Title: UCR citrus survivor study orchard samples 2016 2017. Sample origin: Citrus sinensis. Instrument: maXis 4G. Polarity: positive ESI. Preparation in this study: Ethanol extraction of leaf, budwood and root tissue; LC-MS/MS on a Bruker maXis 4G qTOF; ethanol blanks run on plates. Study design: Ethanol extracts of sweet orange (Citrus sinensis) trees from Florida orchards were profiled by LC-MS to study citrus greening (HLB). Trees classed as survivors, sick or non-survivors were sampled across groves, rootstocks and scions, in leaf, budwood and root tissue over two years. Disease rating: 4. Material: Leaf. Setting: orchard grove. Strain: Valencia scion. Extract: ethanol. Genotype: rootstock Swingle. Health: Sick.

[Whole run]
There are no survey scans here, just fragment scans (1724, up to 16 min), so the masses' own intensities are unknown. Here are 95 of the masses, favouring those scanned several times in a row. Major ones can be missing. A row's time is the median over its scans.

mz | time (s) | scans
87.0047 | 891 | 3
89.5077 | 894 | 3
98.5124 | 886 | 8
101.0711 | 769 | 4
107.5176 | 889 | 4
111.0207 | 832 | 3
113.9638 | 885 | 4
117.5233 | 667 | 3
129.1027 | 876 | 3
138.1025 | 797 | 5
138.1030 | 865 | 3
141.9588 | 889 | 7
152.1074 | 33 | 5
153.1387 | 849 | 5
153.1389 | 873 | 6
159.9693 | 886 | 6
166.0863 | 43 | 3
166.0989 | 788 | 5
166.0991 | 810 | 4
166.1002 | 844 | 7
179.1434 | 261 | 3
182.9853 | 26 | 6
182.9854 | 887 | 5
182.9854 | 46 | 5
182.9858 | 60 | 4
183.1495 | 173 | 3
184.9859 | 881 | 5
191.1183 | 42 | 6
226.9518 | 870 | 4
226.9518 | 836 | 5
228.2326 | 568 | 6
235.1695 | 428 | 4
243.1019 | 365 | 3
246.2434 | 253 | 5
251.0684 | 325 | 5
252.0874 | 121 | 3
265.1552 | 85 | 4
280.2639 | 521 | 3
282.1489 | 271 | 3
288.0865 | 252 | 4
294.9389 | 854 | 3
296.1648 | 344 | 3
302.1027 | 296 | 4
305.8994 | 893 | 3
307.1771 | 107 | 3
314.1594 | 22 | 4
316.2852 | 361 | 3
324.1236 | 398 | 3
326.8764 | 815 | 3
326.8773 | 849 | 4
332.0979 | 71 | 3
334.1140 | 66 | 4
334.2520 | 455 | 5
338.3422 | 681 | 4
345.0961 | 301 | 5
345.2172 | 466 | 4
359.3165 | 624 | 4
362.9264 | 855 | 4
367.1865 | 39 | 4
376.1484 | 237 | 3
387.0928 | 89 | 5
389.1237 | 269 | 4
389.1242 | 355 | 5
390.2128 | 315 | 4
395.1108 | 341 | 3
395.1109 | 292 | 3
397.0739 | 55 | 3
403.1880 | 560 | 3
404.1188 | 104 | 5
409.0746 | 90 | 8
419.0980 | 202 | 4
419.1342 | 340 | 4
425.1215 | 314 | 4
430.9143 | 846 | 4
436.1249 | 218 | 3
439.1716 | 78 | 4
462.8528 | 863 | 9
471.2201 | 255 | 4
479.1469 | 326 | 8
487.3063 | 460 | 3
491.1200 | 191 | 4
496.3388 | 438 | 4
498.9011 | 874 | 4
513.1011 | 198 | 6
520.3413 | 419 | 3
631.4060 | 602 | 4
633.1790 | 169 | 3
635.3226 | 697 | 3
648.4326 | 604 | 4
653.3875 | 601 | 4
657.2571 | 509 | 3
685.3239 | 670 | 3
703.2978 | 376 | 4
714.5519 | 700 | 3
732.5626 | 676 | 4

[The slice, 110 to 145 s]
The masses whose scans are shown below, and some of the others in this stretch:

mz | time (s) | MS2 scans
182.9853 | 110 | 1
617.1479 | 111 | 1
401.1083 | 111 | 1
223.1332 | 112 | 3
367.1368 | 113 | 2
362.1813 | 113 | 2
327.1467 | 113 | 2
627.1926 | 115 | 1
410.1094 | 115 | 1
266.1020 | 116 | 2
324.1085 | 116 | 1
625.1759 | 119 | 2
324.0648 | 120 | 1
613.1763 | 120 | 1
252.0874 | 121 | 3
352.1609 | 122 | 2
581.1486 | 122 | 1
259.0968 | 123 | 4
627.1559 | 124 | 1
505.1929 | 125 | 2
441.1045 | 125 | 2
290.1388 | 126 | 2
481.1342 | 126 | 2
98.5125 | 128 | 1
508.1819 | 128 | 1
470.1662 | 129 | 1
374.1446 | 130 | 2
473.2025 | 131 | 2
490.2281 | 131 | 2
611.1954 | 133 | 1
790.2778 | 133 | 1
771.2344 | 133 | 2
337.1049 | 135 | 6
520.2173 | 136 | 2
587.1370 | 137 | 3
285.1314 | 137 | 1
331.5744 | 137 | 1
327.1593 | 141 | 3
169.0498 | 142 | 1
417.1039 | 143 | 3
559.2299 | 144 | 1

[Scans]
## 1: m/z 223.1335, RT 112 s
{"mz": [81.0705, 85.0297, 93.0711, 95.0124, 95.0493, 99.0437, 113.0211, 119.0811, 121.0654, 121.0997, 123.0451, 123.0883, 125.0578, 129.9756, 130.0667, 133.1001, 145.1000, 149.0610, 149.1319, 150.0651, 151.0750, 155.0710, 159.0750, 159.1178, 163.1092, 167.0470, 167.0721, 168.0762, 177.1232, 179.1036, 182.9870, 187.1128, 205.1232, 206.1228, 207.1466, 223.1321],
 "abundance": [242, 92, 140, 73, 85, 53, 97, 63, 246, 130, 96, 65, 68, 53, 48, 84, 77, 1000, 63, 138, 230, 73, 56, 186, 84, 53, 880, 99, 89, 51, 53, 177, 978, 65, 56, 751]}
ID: The ion is C13H19O3+. A better scan would help confirm this. (p = 0.94).
Peak formulas, by exact mass: m/z 223.1321 C13H19O3+ precursor; m/z 205.1232 C13H17O2+; m/z 187.1128 C13H15O+; m/z 159.1178 C12H15+; m/z 155.0710 C8H11O3+; m/z 151.0750 C9H11O2+; m/z 149.1319 C11H17+; m/z 149.0610 C9H9O2+; m/z 123.0451 C7H7O2+; m/z 121.0654 C8H9O+; m/z 99.0437 C5H7O2+; m/z 95.0493 C6H7O+; m/z 95.0124 C5H3O2+; m/z 93.0711 C7H9+; m/z 81.0705 C6H9+

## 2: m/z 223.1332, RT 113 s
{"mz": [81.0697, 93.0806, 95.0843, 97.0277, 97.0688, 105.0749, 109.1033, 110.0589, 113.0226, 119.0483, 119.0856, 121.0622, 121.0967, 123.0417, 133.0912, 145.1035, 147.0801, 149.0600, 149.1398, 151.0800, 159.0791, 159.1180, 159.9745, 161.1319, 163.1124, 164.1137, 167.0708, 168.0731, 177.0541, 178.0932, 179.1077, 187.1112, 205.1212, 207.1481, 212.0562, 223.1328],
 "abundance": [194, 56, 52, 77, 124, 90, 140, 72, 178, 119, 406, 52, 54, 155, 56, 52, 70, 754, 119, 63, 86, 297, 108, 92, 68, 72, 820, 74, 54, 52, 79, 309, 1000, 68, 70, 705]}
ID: The ion is C13H19O3+. A better scan would help confirm this. (p = 0.96).
Peak formulas, by exact mass: m/z 223.1328 C13H19O3+ precursor; m/z 187.1112 C13H15O+; m/z 179.1077 C11H15O2+; m/z 167.0708 C9H11O3+; m/z 163.1124 C11H15O+; m/z 161.1319 C12H17+; m/z 159.1180 C12H15+; m/z 149.0600 C9H9O2+; m/z 147.0801 C10H11O+; m/z 119.0856 C9H11+; m/z 113.0226 C5H5O3+; m/z 97.0277 C5H5O2+; m/z 81.0697 C6H9+

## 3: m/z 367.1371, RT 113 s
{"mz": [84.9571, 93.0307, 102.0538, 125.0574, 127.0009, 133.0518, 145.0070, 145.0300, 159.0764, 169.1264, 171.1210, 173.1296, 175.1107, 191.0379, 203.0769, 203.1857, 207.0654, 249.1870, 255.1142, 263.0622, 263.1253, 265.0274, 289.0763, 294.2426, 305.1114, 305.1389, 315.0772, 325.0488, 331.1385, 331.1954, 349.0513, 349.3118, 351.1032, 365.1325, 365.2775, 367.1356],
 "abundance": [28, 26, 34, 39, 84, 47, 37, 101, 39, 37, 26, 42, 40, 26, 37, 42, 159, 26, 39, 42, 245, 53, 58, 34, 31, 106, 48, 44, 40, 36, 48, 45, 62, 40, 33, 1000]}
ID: Best ion formula, uncertain: C16H24NaO8+.

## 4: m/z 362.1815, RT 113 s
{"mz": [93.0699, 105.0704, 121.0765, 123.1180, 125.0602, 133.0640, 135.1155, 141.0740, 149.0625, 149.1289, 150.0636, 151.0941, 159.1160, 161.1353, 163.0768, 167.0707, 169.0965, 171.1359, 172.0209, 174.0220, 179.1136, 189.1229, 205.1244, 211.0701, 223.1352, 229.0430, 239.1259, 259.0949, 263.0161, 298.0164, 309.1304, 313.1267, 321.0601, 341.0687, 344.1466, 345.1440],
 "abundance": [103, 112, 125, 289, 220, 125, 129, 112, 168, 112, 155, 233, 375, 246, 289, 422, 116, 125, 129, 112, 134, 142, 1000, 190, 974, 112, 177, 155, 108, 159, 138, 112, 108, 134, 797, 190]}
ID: The ion is C16H28NO8+. A better scan would help confirm this.

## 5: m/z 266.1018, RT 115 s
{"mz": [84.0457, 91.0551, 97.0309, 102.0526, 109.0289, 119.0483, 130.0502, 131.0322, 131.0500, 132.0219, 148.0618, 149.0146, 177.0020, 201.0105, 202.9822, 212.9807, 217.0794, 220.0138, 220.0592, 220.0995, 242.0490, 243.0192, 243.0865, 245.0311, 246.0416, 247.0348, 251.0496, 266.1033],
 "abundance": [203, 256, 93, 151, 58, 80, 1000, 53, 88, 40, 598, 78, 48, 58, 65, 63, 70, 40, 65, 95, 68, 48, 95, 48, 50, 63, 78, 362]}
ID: Tentatively N-Phenylacetylglutamic acid, O=C(O)CCC(NC(=O)Cc1ccccc1)C(=O)O or a related isomer (C13H15NO5, [M+H]+). A better scan would help confirm this. (p = 0.53).
Possible structures for C13H15NO5 [M+H]+ (probability): N-Phenylacetylglutamic acid, O=C(O)CCC(NC(=O)Cc1ccccc1)C(=O)O 0.28; other 0.72
Peak formulas, by exact mass: m/z 266.1033 C13H16NO5+ precursor; m/z 131.0500 C9H7O+; m/z 130.0502 C5H8NO3+; m/z 109.0289 C6H5O2+; m/z 91.0551 C7H7+

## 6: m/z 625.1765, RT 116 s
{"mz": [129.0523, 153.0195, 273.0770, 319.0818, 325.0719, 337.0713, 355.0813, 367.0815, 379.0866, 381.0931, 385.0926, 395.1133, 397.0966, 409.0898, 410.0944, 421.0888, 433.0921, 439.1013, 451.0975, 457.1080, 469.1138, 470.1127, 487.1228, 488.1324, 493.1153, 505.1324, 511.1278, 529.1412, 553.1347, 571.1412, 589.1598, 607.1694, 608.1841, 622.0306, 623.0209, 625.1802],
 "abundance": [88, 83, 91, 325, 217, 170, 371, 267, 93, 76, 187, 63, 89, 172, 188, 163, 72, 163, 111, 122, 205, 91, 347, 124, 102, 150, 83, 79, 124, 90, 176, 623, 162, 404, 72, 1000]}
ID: The ion is C28H33O16+.

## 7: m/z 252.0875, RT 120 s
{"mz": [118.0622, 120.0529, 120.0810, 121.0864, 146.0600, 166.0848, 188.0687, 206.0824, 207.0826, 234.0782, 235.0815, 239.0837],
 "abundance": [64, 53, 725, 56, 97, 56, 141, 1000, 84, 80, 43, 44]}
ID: [M+H]+ of C12H13NO5, probably n-carboxyacetyl-d-phenylalanine, O=C(O)CC(=O)NC(Cc1ccccc1)C(=O)O. (p = 0.73).
Possible structures for C12H13NO5 [M+H]+ (probability): n-carboxyacetyl-d-phenylalanine, O=C(O)CC(=O)NC(Cc1ccccc1)C(=O)O 0.73; other 0.27
Peak formulas, by exact mass: m/z 206.0824 C11H12NO3+; m/z 146.0600 C9H8NO+; m/z 120.0810 C8H10N+ phenylalanine immonium

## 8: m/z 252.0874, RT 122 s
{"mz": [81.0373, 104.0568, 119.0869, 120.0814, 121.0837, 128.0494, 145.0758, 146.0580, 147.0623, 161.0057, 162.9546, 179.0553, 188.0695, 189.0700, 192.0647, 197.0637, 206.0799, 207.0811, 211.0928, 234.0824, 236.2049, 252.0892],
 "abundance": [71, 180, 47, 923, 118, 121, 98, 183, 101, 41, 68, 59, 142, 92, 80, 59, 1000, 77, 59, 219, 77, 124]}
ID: Likely formula C12H13NO5 ([M+H]+, ion C12H14NO5+).

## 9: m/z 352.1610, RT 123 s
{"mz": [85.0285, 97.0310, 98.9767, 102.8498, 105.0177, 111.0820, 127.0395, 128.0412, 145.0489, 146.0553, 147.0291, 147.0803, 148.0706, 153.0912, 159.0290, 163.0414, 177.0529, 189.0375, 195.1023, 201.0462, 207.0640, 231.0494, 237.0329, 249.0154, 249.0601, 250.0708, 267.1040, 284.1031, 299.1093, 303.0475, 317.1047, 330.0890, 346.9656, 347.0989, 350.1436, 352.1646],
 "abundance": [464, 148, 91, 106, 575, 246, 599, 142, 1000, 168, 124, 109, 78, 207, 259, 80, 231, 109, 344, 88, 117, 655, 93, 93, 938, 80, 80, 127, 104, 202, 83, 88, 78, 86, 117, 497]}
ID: Best ion formula, uncertain: C14H26NO9+. A better scan would help confirm this. (p = 0.80).
Peak formulas, by exact mass: m/z 352.1646 C14H26NO9+ precursor; m/z 250.0708 C12H12NO5+; m/z 249.0601 C9H13O8+; m/z 195.1023 C11H15O3+; m/z 159.0290 C6H7O5+; m/z 153.0912 C9H13O2+; m/z 147.0803 C10H11O+; m/z 147.0291 C5H7O5+; m/z 145.0489 C6H9O4+; m/z 127.0395 C6H7O3+; m/z 105.0177 C3H5O4+; m/z 85.0285 C4H5O2+

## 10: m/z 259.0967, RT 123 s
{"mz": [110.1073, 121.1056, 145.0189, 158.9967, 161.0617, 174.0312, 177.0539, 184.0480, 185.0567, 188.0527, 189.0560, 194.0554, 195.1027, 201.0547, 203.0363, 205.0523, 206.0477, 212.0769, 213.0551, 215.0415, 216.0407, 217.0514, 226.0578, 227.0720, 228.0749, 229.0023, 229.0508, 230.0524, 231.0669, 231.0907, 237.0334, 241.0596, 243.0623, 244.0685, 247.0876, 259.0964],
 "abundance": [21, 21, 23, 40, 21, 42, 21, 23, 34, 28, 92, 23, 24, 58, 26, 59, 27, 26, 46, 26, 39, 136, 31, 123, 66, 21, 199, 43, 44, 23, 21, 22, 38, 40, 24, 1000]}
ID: The ion is C15H15O4+. A better scan would help confirm this.

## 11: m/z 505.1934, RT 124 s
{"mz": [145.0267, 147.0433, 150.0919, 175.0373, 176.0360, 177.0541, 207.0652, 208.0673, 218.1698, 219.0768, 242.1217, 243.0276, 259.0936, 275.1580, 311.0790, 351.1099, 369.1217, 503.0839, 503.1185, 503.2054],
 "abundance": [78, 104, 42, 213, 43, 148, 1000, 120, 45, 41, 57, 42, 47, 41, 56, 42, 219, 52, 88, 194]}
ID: Best ion formula, uncertain: C22H33O13+. A better scan would help confirm this. (p = 0.66).
Possible structures for C22H32O13 [M+H]+ (probability): COc1cc(C=CC(=O)OCC2OC(OCC(O)C(C)(O)CO)C(O)C(O)C2O)cc(OC)c1O 0.16; COc1cc(C=CC(=O)OCC2OC(OCC(C)(O)C(O)CO)C(O)C(O)C2O)cc(OC)c1O 0.05; other 0.79
Peak formulas, by exact mass: m/z 207.0652 C11H11O4+; m/z 177.0541 C10H9O3+

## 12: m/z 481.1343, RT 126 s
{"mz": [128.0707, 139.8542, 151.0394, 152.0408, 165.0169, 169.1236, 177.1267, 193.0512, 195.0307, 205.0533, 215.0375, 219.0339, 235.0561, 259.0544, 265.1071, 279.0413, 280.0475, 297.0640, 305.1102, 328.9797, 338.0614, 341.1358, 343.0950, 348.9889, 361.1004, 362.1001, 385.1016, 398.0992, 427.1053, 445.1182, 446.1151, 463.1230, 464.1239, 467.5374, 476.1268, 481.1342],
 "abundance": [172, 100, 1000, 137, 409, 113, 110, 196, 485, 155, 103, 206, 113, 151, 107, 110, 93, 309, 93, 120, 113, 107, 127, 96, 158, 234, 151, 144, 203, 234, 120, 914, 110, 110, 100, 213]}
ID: The ion is C22H25O12+. A better scan would help confirm this.

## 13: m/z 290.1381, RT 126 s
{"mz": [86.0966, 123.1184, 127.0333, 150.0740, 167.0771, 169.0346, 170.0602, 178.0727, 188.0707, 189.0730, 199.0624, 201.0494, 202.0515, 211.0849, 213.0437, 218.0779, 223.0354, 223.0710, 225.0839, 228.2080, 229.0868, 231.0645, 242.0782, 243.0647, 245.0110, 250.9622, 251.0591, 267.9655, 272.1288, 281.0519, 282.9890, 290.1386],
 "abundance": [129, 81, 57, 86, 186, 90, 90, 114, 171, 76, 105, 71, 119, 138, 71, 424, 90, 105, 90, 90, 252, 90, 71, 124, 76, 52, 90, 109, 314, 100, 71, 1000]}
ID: Best ion formula, uncertain: C16H20NO4+. A better scan would help confirm this.

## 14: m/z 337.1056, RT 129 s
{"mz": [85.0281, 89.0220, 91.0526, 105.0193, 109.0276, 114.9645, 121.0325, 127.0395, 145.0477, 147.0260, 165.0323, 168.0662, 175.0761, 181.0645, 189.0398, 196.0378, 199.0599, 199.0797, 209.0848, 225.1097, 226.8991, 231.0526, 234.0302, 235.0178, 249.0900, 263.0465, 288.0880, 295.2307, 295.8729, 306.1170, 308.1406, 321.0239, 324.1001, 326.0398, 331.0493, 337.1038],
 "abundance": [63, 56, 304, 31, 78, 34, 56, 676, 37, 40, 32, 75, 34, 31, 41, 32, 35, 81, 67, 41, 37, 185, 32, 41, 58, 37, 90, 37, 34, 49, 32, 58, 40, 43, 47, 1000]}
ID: Fragments with one fitting formula: 168.0662 C8H10NO3+, 127.0395 C6H7O3+, 85.0281 C4H5O2+. No confident formula. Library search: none.

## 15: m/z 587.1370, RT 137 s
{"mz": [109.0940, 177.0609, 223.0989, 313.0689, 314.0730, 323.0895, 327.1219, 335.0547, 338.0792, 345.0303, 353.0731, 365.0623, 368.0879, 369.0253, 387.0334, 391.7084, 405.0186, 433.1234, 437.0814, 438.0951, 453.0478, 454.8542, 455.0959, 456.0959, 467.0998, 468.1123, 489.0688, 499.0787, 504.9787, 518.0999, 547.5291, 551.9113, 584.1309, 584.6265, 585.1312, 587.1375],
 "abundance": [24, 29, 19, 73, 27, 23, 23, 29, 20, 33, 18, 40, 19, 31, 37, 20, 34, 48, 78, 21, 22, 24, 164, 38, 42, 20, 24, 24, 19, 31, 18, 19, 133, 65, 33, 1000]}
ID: Likely formula C26H28O14 ([M+Na]+, ion C26H28NaO14+).

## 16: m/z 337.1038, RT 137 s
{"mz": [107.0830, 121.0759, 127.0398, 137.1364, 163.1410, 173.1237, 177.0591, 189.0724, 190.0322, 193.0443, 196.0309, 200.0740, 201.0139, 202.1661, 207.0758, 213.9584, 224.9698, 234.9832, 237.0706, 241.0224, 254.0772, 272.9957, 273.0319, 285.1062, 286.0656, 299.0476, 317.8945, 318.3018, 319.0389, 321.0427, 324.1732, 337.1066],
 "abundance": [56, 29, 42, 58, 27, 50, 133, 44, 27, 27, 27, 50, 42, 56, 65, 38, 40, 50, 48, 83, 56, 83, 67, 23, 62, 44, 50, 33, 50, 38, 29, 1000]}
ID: Fragments with one fitting formula: 127.0398 C6H7O3+, 121.0759 C7H9N2+. No confident formula. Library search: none.

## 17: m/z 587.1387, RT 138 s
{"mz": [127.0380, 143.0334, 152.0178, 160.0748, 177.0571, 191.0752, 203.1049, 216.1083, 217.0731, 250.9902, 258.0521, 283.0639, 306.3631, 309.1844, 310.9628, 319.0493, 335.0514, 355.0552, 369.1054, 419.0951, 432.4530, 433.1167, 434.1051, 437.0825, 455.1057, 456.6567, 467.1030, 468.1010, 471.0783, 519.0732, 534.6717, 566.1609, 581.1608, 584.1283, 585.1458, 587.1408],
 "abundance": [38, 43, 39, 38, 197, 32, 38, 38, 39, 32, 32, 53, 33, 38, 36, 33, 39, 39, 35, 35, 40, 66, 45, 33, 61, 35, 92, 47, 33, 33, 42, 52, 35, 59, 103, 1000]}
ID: The ion is C26H28NaO14+. A better scan would help confirm this.

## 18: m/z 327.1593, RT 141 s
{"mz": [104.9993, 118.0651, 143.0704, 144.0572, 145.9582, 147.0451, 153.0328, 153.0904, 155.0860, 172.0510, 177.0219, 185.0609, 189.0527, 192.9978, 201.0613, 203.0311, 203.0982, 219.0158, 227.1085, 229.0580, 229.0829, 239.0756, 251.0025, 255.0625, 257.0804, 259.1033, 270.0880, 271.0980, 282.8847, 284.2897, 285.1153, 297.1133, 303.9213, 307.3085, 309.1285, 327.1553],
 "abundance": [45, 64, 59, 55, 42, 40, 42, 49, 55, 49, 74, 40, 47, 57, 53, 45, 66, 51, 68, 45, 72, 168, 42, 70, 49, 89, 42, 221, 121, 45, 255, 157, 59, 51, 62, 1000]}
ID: Neutral losses: C4H8 to 271.0980. Fragments with one fitting formula: 155.0860 C12H11+, 143.0704 C7H11O3+, 118.0651 C8H8N+. No confident formula. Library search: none.

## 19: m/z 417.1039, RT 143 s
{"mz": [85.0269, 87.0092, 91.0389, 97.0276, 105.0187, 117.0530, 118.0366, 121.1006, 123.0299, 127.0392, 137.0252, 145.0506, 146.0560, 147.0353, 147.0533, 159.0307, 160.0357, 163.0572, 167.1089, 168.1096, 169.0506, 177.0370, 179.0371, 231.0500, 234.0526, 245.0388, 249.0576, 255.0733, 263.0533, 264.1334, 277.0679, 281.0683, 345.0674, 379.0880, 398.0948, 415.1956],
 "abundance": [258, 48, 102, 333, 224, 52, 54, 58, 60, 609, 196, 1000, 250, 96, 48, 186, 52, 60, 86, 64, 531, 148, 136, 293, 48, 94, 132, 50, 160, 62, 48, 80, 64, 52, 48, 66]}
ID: Best ion formula, uncertain: C17H21O12+. A better scan would help confirm this. (p = 0.82).
Peak formulas, by exact mass: m/z 379.0880 C14H19O12+; m/z 231.0500 C9H11O7+; m/z 169.0506 C8H9O4+; m/z 145.0506 C6H9O4+; m/z 127.0392 C6H7O3+; m/z 123.0299 C3H7O5+; m/z 121.1006 C9H13+; m/z 105.0187 C3H5O4+; m/z 91.0389 C3H7O3+

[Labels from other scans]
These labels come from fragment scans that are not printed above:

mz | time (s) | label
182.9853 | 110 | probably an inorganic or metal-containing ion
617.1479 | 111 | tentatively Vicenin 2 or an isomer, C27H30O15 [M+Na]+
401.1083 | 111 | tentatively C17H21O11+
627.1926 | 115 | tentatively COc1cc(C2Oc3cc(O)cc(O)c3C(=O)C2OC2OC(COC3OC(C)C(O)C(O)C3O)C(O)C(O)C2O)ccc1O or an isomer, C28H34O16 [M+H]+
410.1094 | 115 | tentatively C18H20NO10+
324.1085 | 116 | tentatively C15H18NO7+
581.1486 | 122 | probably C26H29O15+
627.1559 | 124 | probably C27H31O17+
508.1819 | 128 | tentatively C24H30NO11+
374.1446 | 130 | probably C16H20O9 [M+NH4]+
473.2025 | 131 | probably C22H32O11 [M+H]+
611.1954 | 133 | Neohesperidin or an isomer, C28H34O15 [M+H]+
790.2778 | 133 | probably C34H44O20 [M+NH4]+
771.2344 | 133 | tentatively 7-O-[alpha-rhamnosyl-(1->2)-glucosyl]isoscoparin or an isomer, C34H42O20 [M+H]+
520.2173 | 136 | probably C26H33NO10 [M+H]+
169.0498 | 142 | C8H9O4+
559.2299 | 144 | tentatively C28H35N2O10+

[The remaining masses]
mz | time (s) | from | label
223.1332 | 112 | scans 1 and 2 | probably C13H19O3+
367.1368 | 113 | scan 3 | tentatively C16H24NaO8+
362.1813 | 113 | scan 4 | probably C16H28NO8+
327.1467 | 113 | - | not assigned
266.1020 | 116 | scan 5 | tentatively N-Phenylacetylglutamic acid or an isomer, C13H15NO5 [M+H]+
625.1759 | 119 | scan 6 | probably C28H33O16+
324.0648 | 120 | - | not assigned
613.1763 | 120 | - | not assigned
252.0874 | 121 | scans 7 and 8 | likely n-carboxyacetyl-d-phenylalanine, C12H13NO5 [M+H]+
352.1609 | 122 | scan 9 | tentatively C14H26NO9+
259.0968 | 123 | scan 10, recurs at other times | probably C15H15O4+ (perhaps background, or a peak's tail)
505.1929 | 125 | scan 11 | tentatively C22H33O13+
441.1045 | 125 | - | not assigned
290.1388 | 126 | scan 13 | tentatively C16H20NO4+
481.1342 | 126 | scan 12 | probably C22H25O12+
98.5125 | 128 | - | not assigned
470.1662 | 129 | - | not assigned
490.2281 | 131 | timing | probably [M+NH4]+ of the molecule that gives 473.2025 (C22H32O11)
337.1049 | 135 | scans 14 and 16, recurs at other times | not assigned (perhaps background, or a peak's tail)
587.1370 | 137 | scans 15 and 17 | probably C26H28O14 [M+Na]+
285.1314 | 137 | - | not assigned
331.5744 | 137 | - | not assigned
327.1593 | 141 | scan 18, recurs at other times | not assigned (perhaps background, or a peak's tail)
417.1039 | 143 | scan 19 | tentatively C17H21O12+

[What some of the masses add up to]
- At 131 s, 2 masses probably come from one molecule, C22H32O11: 473.2025 [M+H]+ and 490.2281 [M+NH4]+.